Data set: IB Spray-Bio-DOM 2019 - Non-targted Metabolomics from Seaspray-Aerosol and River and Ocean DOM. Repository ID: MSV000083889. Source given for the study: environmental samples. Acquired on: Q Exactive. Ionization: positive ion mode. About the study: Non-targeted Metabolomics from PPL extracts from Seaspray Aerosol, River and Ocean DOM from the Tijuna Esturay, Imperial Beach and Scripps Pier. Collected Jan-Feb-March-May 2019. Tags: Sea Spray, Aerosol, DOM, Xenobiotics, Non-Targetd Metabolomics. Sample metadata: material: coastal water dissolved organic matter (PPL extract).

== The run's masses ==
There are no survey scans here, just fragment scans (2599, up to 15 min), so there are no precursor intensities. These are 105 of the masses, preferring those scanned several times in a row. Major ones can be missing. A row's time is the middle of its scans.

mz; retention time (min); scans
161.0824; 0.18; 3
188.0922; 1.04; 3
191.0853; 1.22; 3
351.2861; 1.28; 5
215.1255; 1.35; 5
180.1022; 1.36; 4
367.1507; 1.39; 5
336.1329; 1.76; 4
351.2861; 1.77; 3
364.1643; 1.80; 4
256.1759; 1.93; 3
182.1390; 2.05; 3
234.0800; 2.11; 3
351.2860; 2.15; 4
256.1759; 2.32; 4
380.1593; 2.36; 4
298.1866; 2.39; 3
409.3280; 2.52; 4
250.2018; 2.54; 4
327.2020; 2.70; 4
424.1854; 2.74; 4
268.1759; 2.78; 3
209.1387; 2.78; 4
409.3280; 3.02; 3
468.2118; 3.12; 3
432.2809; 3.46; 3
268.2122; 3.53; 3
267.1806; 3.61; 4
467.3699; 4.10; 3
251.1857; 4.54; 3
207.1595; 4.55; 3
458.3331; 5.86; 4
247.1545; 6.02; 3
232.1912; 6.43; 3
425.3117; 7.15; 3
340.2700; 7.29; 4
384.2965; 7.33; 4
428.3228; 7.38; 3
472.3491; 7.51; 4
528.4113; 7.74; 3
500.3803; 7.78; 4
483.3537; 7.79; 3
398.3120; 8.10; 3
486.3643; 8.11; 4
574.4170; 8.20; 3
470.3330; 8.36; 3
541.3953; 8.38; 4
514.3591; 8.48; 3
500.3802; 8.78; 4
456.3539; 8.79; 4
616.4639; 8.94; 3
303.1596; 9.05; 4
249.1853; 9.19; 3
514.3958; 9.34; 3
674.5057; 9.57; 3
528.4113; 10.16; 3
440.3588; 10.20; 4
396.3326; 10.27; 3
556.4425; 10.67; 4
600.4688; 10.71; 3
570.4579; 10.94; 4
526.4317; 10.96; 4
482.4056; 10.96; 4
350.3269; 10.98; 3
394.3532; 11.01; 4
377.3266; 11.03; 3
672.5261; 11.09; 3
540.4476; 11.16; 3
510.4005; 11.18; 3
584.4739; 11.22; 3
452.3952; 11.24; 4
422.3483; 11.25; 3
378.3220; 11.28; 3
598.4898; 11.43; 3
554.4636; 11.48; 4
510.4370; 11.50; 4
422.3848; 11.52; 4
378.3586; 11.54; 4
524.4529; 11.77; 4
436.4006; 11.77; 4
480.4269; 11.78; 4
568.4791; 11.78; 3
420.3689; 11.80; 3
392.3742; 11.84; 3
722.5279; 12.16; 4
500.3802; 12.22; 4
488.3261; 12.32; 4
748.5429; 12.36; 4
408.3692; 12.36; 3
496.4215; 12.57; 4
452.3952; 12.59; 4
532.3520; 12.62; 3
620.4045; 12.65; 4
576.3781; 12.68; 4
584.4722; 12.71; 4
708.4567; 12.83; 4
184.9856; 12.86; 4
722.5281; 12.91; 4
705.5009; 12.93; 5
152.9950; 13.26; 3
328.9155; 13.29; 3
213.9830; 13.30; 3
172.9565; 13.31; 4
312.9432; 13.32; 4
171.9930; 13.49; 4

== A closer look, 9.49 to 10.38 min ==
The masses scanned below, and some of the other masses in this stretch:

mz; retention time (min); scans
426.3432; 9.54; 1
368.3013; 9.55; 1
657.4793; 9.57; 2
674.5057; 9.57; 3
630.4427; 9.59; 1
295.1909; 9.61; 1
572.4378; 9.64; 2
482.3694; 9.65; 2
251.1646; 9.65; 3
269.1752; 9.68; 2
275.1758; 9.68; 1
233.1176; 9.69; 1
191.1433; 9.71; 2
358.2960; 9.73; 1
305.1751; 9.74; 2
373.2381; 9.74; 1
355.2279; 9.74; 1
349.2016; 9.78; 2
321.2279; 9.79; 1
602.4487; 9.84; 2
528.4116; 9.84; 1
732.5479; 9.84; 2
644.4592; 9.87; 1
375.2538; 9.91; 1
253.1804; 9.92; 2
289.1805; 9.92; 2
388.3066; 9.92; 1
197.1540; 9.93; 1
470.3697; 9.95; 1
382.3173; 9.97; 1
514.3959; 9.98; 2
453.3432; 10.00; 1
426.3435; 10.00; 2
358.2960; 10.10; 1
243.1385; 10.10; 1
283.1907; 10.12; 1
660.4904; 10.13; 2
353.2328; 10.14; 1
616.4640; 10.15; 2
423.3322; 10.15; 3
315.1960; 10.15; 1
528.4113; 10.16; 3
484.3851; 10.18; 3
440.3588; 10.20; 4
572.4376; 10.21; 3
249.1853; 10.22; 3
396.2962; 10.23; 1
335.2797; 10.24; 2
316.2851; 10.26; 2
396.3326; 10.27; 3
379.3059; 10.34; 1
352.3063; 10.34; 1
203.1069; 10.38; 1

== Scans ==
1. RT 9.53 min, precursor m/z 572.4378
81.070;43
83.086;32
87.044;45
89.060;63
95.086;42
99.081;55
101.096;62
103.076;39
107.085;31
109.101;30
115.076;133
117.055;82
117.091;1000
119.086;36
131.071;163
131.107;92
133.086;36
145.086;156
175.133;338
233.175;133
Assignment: C28H62NO10+; most likely C28H58O10 as [M+NH4]+. No structure assigned.
Chance of each structure for C28H58O10 [M+NH4]+:
  COCC(C)OCC(C)OCC(C)OCC(C)OCC(C)OCC(C)OCC(C)OCC(C)OCC(C)O: 0.22
  COC(C)COC(C)COC(C)COC(C)COC(C)COC(C)COC(C)COC(C)COC(C)CO: 0.12
  other: 0.66
Peak formulas, by exact mass:
  81.070 C6H9+
  87.044 C4H7O2+
  89.060 C4H9O2+
  95.086 C7H11+
  99.081 C6H11O+
  101.096 C6H13O+
  115.076 C6H11O2+
  117.055 C5H9O3+
  117.091 C6H13O2+
  131.071 C6H11O3+
  131.107 C7H15O2+
  145.086 C7H13O3+
  175.133 C9H19O3+
  233.175 C12H25O4+

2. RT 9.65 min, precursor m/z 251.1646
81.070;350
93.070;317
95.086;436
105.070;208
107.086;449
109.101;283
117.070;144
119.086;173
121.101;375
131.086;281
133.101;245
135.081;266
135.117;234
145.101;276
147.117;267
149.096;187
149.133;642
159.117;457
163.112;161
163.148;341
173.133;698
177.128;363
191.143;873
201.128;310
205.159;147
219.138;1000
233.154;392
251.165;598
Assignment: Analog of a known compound (CC(C(=O)O)=C1CCC2(C)CCC(=O)C(C)C2C1=O); mass difference -13.9793, +H2 -O. Likely C15H22O3, observed as [M+H]+. Treat the relationship as a lead only.
Peak formulas, by exact mass:
  81.070 C6H9+
  93.070 C7H9+
  95.086 C7H11+
  105.070 C8H9+
  107.086 C8H11+
  109.101 C8H13+
  117.070 C9H9+
  119.086 C9H11+
  121.101 C9H13+
  131.086 C10H11+
  135.081 C9H11O+
  135.117 C10H15+
  145.101 C11H13+
  147.117 C11H15+
  149.096 C10H13O+
  149.133 C11H17+
  159.117 C12H15+ (loss of C3H8O3)
  163.112 C11H15O+ (loss of C4H8O2)
  163.148 C12H19+ (loss of C3H4O3)
  173.133 C13H17+ (loss of C2H6O3)
  177.128 C12H17O+ (loss of C3H6O2)
  191.143 C13H19O+ (loss of C2H4O2)
  201.128 C14H17O+
  205.159 C14H21O+ (loss of CH2O2)
  219.138 C14H19O2+ (loss of CH4O)
  233.154 C15H21O2+ (loss of H2O)
  251.165 precursor

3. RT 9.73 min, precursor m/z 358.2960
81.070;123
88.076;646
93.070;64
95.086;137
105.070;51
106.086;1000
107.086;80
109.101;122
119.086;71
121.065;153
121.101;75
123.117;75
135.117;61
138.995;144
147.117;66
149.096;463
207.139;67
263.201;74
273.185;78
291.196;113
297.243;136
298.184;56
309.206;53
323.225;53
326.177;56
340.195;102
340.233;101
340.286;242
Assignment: The ion is C20H40NO4+. Likely class: Fatty Acyls.
Peak formulas, by exact mass:
  81.070 C6H9+
  88.076 C4H10NO+
  93.070 C7H9+
  95.086 C7H11+
  105.070 C8H9+
  106.086 C4H12NO2+
  107.086 C8H11+
  109.101 C8H13+
  119.086 C9H11+
  121.065 C8H9O+
  121.101 C9H13+
  123.117 C9H15+
  135.117 C10H15+
  147.117 C11H15+
  149.096 C10H13O+
  263.201 C17H27O2+
  297.243 C18H33O3+ (loss of C2H7NO)
  340.286 C20H38NO3+ (loss of H2O)

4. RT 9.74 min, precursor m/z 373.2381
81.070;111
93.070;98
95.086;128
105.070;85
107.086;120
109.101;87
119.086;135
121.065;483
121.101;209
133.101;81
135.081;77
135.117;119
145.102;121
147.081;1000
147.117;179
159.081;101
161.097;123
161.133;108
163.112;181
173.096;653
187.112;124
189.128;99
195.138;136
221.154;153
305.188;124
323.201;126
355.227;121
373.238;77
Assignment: The ion is C23H33O4+. Likely class: Steroids and steroid derivatives.
Peak formulas, by exact mass:
  81.070 C6H9+
  93.070 C7H9+
  95.086 C7H11+
  105.070 C8H9+
  107.086 C8H11+
  109.101 C8H13+
  119.086 C9H11+
  121.065 C8H9O+
  121.101 C9H13+
  135.081 C9H11O+
  135.117 C10H15+
  145.102 C11H13+
  147.081 C10H11O+
  147.117 C11H15+
  159.081 C11H11O+
  161.097 C11H13O+
  161.133 C12H17+
  163.112 C11H15O+
  173.096 C12H13O+
  187.112 C13H15O+
  189.128 C13H17O+
  195.138 C12H19O2+
  221.154 C14H21O2+
  323.201 C22H27O2+
  355.227 C23H31O3+ (loss of H2O)
  373.238 precursor

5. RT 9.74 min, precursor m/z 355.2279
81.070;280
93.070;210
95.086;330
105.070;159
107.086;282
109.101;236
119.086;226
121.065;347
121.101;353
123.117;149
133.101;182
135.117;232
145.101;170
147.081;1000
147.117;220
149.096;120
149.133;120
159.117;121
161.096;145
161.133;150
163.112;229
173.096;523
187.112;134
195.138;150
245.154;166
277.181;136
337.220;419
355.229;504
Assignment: The ion is C23H31O3+. Likely class: Steroids and steroid derivatives.
Peak formulas, by exact mass:
  81.070 C6H9+
  93.070 C7H9+
  95.086 C7H11+
  105.070 C8H9+
  107.086 C8H11+
  109.101 C8H13+
  119.086 C9H11+
  121.065 C8H9O+
  121.101 C9H13+
  123.117 C9H15+
  135.117 C10H15+
  145.101 C11H13+
  147.081 C10H11O+
  147.117 C11H15+
  149.096 C10H13O+
  149.133 C11H17+
  159.117 C12H15+
  161.096 C11H13O+
  161.133 C12H17+
  163.112 C11H15O+
  173.096 C12H13O+
  187.112 C13H15O+
  195.138 C12H19O2+
  245.154 C16H21O2+
  277.181 C17H25O3+ (loss of C6H6)
  355.229 precursor

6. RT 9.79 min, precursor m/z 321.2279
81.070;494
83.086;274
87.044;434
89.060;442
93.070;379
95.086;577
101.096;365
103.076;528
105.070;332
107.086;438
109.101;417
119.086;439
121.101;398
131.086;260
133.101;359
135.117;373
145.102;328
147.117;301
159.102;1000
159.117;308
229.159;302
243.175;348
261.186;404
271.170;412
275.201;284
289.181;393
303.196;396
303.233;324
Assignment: C16H33O6+; most likely C16H32O6 as [M+H]+. No structure assigned. This scan alone may not settle the call.
Peak formulas, by exact mass:
  81.070 C6H9+
  83.086 C6H11+
  87.044 C4H7O2+
  89.060 C4H9O2+
  93.070 C7H9+
  95.086 C7H11+
  101.096 C6H13O+
  103.076 C5H11O2+
  105.070 C8H9+
  107.086 C8H11+
  109.101 C8H13+
  119.086 C9H11+
  121.101 C9H13+
  131.086 C10H11+
  135.117 C10H15+
  145.102 C11H13+
  147.117 C11H15+
  159.102 C8H15O3+
  159.117 C12H15+

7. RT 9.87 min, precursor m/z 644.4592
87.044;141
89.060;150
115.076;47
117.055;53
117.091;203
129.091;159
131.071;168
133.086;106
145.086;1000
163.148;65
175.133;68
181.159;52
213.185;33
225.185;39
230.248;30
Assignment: C31H66NO12+; most likely C31H62O12 as [M+NH4]+. No structure assigned.
Peak formulas, by exact mass:
  87.044 C4H7O2+
  89.060 C4H9O2+
  115.076 C6H11O2+
  117.055 C5H9O3+
  117.091 C6H13O2+
  129.091 C7H13O2+
  131.071 C6H11O3+
  145.086 C7H13O3+
  163.148 C12H19+
  175.133 C9H19O3+
  181.159 C12H21O+

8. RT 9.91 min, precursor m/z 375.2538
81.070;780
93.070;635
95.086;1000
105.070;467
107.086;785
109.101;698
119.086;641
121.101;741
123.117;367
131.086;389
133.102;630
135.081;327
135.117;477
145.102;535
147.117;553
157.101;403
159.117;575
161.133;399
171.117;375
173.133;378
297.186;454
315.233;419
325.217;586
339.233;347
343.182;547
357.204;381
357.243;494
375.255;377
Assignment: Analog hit: a known compound | CC1CCC2(CO)C(C(=O)O)=CCCC2C1(C)CCC(CO)CCO | [M+H-2H2O]+ | delta +56.0262 | +C3H4O. Ion formula C23H35O4+. The formula is firmer than the structure.
Peak formulas, by exact mass:
  81.070 C6H9+
  93.070 C7H9+
  95.086 C7H11+
  105.070 C8H9+
  107.086 C8H11+
  109.101 C8H13+
  119.086 C9H11+
  121.101 C9H13+
  123.117 C9H15+
  131.086 C10H11+
  135.081 C9H11O+
  135.117 C10H15+
  145.102 C11H13+
  147.117 C11H15+
  157.101 C12H13+
  159.117 C12H15+
  161.133 C12H17+
  171.117 C13H15+
  173.133 C13H17+
  339.233 C23H31O2+ (loss of 2 H2O)
  357.243 C23H33O3+ (loss of H2O)
  375.255 precursor

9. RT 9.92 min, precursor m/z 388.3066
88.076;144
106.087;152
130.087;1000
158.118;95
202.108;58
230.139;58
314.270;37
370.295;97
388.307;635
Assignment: Best ion formula, uncertain: C21H42NO5+.
Peak formulas, by exact mass:
  88.076 C4H10NO+
  106.087 C4H12NO2+
  130.087 C6H12NO2+
  158.118 C8H16NO2+
  202.108 C9H16NO4+
  230.139 C11H20NO4+
  370.295 C21H40NO4+ (loss of H2O)
  388.307 precursor

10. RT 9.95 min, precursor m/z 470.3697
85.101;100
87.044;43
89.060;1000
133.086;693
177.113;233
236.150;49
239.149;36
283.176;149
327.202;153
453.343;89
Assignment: Tentatively CCCCCCCCCOCCOCCOCCOCCOCCOCCOCCO (C23H48O8, [M+NH4]+). Likely class: Organooxygen compounds.
Chance of each structure for C23H48O8 [M+NH4]+:
  CCCCCCCCCOCCOCCOCCOCCOCCOCCOCCO: 0.61
  other: 0.39
Peak formulas, by exact mass:
  85.101 C6H13+
  87.044 C4H7O2+
  89.060 C4H9O2+
  177.113 C8H17O4+
  236.150 C10H22NO5+
  283.176 C12H27O7+
  327.202 C14H31O8+
  453.343 C23H49O8+ (loss of NH3)

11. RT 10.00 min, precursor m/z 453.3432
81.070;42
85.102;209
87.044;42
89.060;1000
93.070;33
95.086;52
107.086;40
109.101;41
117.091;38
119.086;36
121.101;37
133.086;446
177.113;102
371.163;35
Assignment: Comes out with scan 10, and together they fit one molecule, C23H48O8, as [M+NH4]+ there and [M+H]+ here. The ion is then C23H49O8+.
Chance of each structure for C23H48O8 [M+H]+:
  CCCCCCCCCOCCOCCOCCOCCOCCOCCOCCO: 0.37
  other: 0.63
Peak formulas, by exact mass:
  81.070 C6H9+
  85.102 C6H13+
  87.044 C4H7O2+
  89.060 C4H9O2+
  95.086 C7H11+
  109.101 C8H13+
  177.113 C8H17O4+

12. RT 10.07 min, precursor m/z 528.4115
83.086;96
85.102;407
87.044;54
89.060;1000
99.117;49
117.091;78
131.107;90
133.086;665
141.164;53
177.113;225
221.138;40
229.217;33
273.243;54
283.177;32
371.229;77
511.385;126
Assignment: C26H58NO9+; most likely C26H54O9 as [M+NH4]+. No structure assigned. Likely class: Organooxygen compounds.
Chance of each structure for C26H54O9 [M+NH4]+:
  CCCCCCCCCCOCCOCCOCCOCCOCCOCCOCCOCCO: 0.46
  CC(C)CCCCCCCOCCOCCOCCOCCOCCOCCOCCOCCO: 0.05
  other: 0.49
Peak formulas, by exact mass:
  83.086 C6H11+
  85.102 C6H13+
  87.044 C4H7O2+
  89.060 C4H9O2+
  99.117 C7H15+
  117.091 C6H13O2+
  131.107 C7H15O2+
  141.164 C10H21+
  177.113 C8H17O4+
  221.138 C10H21O5+
  273.243 C16H33O3+
  371.229 C16H35O9+
  511.385 C26H55O9+ (loss of NH3)

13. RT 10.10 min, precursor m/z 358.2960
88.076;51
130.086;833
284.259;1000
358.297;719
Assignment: The ion is C20H40NO4+.
Peak formulas, by exact mass:
  88.076 C4H10NO+
  130.086 C6H12NO2+
  284.259 C17H34NO2+ (loss of C3H6O2)
  358.297 precursor

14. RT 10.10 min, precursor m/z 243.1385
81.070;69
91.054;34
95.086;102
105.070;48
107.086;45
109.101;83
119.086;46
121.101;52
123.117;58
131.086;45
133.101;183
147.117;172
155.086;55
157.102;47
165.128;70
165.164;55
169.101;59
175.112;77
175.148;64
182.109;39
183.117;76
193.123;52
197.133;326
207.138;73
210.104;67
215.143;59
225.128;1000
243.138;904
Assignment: The ion is C16H19O2+.
Peak formulas, by exact mass:
  81.070 C6H9+
  95.086 C7H11+
  105.070 C8H9+
  107.086 C8H11+
  109.101 C8H13+
  119.086 C9H11+
  121.101 C9H13+
  123.117 C9H15+
  131.086 C10H11+
  147.117 C11H15+ (loss of C5H4O2)
  155.086 C12H11+ (loss of C4H8O2)
  157.102 C12H13+ (loss of C4H6O2)
  169.101 C13H13+ (loss of C3H6O2)
  175.112 C12H15O+ (loss of C4H4O)
  183.117 C14H15+ (loss of C2H4O2)
  193.123 C12H17O2+ (loss of C4H2)
  197.133 C15H17+ (loss of CH2O2)
  215.143 C15H19O+ (loss of CO)
  225.128 C16H17O+ (loss of H2O)
  243.138 precursor

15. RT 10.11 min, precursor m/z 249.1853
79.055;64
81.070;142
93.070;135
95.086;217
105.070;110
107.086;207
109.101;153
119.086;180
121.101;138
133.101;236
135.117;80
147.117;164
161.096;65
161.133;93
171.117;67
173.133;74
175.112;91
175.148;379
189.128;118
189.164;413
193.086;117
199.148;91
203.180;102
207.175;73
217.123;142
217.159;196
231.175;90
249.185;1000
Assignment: The ion is C16H25O2+.
Peak formulas, by exact mass:
  79.055 C6H7+
  81.070 C6H9+
  93.070 C7H9+
  95.086 C7H11+
  105.070 C8H9+
  107.086 C8H11+
  109.101 C8H13+
  119.086 C9H11+
  121.101 C9H13+
  135.117 C10H15+
  147.117 C11H15+
  161.096 C11H13O+ (loss of C5H12O)
  161.133 C12H17+ (loss of C4H8O2)
  171.117 C13H15+
  173.133 C13H17+ (loss of C3H8O2)
  175.112 C12H15O+ (loss of C4H10O)
  175.148 C13H19+ (loss of C3H6O2)
  189.128 C13H17O+ (loss of C3H8O)
  189.164 C14H21+ (loss of C2H4O2)
  199.148 C15H19+
  203.180 C15H23+ (loss of CH2O2)
  207.175 C14H23O+ (loss of C2H2O)
  217.159 C15H21O+ (loss of CH4O)
  231.175 C16H23O+ (loss of H2O)
  249.185 precursor

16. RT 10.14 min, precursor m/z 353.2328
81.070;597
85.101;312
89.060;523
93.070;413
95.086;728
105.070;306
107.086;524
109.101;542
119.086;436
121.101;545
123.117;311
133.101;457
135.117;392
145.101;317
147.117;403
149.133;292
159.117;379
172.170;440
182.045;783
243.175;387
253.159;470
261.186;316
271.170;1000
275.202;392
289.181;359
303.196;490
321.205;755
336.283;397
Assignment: C20H33O5+; most likely C20H32O5 as [M+H]+. No structure assigned.
Chance of each structure for C20H32O5 [M+H]+:
  COC(=O)CCC(C)C1CCC2C(CCC(=O)OC)C(=O)CCC12C (in silico): 0.12
  COC(=O)CC1CCC2C(CCC3(C)C(O)CCC23)C1CC(=O)OC: 0.11
  COC(=O)CC1CCC2C3CCC(O)CC3CCC2C1CC(=O)OC: 0.05
  COCC1C(=O)OC1CCCCC(C)CC(C)=CC(C)=CC(=O)OC: 0.04
  CC=CC=CCCCCCCCC1(OC)C=CC(CC(=O)OC)OO1: 0.03
  other: 0.65
Peak formulas, by exact mass:
  81.070 C6H9+
  85.101 C6H13+
  93.070 C7H9+
  95.086 C7H11+
  105.070 C8H9+
  107.086 C8H11+
  109.101 C8H13+
  119.086 C9H11+
  121.101 C9H13+
  123.117 C9H15+
  135.117 C10H15+
  145.101 C11H13+
  147.117 C11H15+
  149.133 C11H17+
  159.117 C12H15+
  243.175 C17H23O+
  253.159 C18H21O+
  261.186 C17H25O2+ (loss of C3H8O3)
  271.170 C18H23O2+
  289.181 C18H25O3+
  303.196 C19H27O3+

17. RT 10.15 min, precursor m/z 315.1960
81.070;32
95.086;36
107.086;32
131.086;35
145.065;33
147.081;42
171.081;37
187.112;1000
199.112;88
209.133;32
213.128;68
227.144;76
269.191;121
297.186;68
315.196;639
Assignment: Level 3: C20H26O3 | [M+H]+ | 1,4a-dimethyl-9-oxo-7-propan-2-yl-3,4,10,10a-tetrahydro-2H-phenanthrene-1-carboxylic acid or isomer | C1CCC2(C)c3ccc(C(C)C)cc3C(=O)CC2C1(C)C(=O)O. (Lipids and lipid-like molecules > Prenol lipids).
Peak formulas, by exact mass:
  131.086 C10H11+
  145.065 C10H9O+
  147.081 C10H11O+
  171.081 C12H11O+
  187.112 C13H15O+
  199.112 C14H15O+
  209.133 C16H17+
  213.128 C15H17O+
  227.144 C16H19O+ (loss of C4H8O2)
  269.191 C19H25O+ (loss of CH2O2)
  315.196 precursor

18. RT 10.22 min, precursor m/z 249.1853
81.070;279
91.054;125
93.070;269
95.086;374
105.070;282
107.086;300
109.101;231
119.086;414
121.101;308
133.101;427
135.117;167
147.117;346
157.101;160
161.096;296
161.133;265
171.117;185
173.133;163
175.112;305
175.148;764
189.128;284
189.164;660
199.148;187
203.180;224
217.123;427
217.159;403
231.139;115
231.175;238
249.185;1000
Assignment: The ion is C16H25O2+.
Peak formulas, by exact mass:
  81.070 C6H9+
  91.054 C7H7+
  93.070 C7H9+
  95.086 C7H11+
  105.070 C8H9+
  107.086 C8H11+
  109.101 C8H13+
  119.086 C9H11+
  121.101 C9H13+
  135.117 C10H15+
  147.117 C11H15+
  161.096 C11H13O+ (loss of C5H12O)
  161.133 C12H17+ (loss of C4H8O2)
  171.117 C13H15+
  173.133 C13H17+ (loss of C3H8O2)
  175.112 C12H15O+ (loss of C4H10O)
  175.148 C13H19+ (loss of C3H6O2)
  189.128 C13H17O+ (loss of C3H8O)
  189.164 C14H21+ (loss of C2H4O2)
  199.148 C15H19+
  203.180 C15H23+ (loss of CH2O2)
  217.159 C15H21O+ (loss of CH4O)
  231.175 C16H23O+ (loss of H2O)
  249.185 precursor

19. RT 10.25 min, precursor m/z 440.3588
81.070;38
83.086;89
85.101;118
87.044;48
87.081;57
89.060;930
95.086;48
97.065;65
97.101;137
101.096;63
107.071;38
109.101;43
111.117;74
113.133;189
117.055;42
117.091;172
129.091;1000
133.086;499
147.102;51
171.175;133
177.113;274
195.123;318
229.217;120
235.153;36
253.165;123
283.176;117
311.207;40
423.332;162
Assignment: C22H50NO7+; most likely C22H46O7 as [M+NH4]+. No structure assigned. Likely class: Organooxygen compounds.
Chance of each structure for C22H46O7 [M+NH4]+:
  CCCCCCCCCCOCCOCCOCCOCCOCCOCCO: 0.35
  other: 0.65
Peak formulas, by exact mass:
  83.086 C6H11+
  85.101 C6H13+
  87.044 C4H7O2+
  87.081 C5H11O+
  89.060 C4H9O2+
  95.086 C7H11+
  97.065 C6H9O+
  97.101 C7H13+
  101.096 C6H13O+
  109.101 C8H13+
  111.117 C8H15+
  113.133 C8H17+
  117.055 C5H9O3+
  117.091 C6H13O2+
  129.091 C7H13O2+
  147.102 C7H15O3+
  171.175 C11H23O+
  177.113 C8H17O4+
  195.123 C8H19O5+
  229.217 C14H29O2+
  253.165 C11H25O6+
  283.176 C12H27O7+
  311.207 C14H31O7+
  423.332 C22H47O7+ (loss of NH3)

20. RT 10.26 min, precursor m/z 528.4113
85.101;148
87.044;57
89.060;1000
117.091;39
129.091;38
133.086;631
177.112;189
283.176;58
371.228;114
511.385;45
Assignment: C26H58NO9+; most likely C26H54O9 as [M+NH4]+. No structure assigned.
Chance of each structure for C26H54O9 [M+NH4]+:
  CCCCCCCCCCC(O)COCCOCCOCCOCCOCCOCCOCCO: 0.15
  OCCCCCCCCCCCCOCCOCCOCCOCCOCCOCCOCCO (in silico): 0.05
  CCCCCCCCCCCC(O)OCCOCCOCCOCCOCCOCCOCCO (in silico): 0.03
  other: 0.77
Peak formulas, by exact mass:
  85.101 C6H13+
  87.044 C4H7O2+
  89.060 C4H9O2+
  177.112 C8H17O4+
  283.176 C12H27O7+
  371.228 C16H35O9+
  511.385 C26H55O9+ (loss of NH3)

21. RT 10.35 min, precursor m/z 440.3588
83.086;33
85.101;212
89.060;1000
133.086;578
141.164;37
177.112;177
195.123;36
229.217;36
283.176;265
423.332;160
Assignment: C22H50NO7+; most likely C22H46O7 as [M+NH4]+. No structure assigned. Likely class: Organooxygen compounds.
Chance of each structure for C22H46O7 [M+NH4]+:
  CCCCCCCCCCOCCOCCOCCOCCOCCOCCO: 0.45
  CC(C)CCCCCCCOCCOCCOCCOCCOCCOCCO: 0.06
  other: 0.49
Peak formulas, by exact mass:
  85.101 C6H13+
  89.060 C4H9O2+
  177.112 C8H17O4+
  283.176 C12H27O7+
  423.332 C22H47O7+ (loss of NH3)

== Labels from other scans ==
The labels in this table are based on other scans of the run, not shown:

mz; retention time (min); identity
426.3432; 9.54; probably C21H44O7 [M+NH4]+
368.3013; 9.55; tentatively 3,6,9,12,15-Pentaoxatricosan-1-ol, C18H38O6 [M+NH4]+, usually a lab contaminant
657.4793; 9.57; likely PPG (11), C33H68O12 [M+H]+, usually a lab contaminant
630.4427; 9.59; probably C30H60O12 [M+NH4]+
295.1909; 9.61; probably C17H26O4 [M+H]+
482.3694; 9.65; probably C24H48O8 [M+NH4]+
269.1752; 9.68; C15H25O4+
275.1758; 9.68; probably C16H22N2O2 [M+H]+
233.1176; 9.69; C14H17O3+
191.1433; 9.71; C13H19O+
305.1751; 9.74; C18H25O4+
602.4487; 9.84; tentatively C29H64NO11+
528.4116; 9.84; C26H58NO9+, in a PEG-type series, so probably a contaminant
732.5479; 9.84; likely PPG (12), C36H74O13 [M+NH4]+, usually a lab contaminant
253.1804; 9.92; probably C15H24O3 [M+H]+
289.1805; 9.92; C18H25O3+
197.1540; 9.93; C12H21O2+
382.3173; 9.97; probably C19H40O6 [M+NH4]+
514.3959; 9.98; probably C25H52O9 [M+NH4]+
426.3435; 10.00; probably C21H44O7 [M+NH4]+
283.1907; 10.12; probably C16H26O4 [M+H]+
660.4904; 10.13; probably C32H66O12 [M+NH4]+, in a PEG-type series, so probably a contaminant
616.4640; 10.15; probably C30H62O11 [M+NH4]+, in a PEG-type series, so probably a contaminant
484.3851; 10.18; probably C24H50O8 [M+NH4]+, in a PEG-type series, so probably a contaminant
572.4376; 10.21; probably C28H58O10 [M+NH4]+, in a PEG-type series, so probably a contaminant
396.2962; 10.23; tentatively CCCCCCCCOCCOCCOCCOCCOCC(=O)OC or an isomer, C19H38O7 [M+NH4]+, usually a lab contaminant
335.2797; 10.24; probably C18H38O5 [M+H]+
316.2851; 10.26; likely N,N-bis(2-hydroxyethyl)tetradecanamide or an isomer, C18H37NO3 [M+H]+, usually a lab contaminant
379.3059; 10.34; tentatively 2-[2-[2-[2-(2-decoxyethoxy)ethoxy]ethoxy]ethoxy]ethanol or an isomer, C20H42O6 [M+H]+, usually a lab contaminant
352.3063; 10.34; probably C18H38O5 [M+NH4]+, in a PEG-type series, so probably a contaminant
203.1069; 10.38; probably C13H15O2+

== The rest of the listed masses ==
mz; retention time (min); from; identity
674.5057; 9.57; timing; probably [M+NH4]+ of the molecule that gives 657.4793 (likely PPG (11)), usually a lab contaminant
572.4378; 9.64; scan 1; probably C28H58O10 [M+NH4]+, in a PEG-type series, so probably a contaminant
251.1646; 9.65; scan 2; probably C15H22O3 [M+H]+
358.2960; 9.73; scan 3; C20H40NO4+
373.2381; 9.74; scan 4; C23H33O4+
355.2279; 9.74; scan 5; C23H31O3+
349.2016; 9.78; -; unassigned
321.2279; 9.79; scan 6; probably C16H32O6 [M+H]+
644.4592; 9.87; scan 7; probably C31H62O12 [M+NH4]+
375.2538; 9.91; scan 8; C23H35O4+
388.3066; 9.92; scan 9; tentatively C21H42NO5+
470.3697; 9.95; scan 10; tentatively CCCCCCCCCOCCOCCOCCOCCOCCOCCOCCO, C23H48O8 [M+NH4]+, usually a lab contaminant
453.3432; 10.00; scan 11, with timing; probably [M+H]+ of the molecule that gives 470.3697 (tentatively CCCCCCCCCOCCOCCOCCOCCOCCOCCOCCO), usually a lab contaminant
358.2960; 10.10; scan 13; C20H40NO4+
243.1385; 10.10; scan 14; C16H19O2+
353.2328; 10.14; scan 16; probably C20H32O5 [M+H]+
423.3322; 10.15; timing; probably [M+H]+ of the molecule that gives 440.3588 (C22H46O7), in a PEG-type series, so probably a contaminant
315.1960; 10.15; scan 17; tentatively 1,4a-dimethyl-9-oxo-7-propan-2-yl-3,4,10,10a-tetrahydro-2H-phenanthrene-1-carboxylic acid or an isomer, C20H26O3 [M+H]+
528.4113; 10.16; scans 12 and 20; probably C26H54O9 [M+NH4]+, in a PEG-type series, so probably a contaminant
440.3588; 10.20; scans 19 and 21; probably C22H46O7 [M+NH4]+, in a PEG-type series, so probably a contaminant
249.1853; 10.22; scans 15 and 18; C16H25O2+
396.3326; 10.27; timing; probably [M+NH4]+ of the molecule that gives 379.3059 (C20H42O6), usually a lab contaminant

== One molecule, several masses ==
- At 9.57 min, 2 masses probably come from one molecule, likely PPG (11) (C33H68O12), usually a lab contaminant: 657.4793 [M+H]+ and 674.5057 [M+NH4]+.
- At 9.95 min, 2 masses probably come from one molecule, tentatively CCCCCCCCCOCCOCCOCCOCCOCCOCCOCCO (C23H48O8), usually a lab contaminant: 470.3697 [M+NH4]+ and 453.3432 [M+H]+.
- At 10.20 min, 2 masses probably come from one molecule, C22H46O7, in a PEG-type series, so probably a contaminant: 440.3588 [M+NH4]+ and 423.3322 [M+H]+.
- At 10.34 min, 2 masses probably come from one molecule, tentatively 2-[2-[2-[2-(2-decoxyethoxy)ethoxy]ethoxy]ethoxy]ethanol or an isomer (C20H42O6), usually a lab contaminant: 379.3059 [M+H]+ and 396.3326 [M+NH4]+.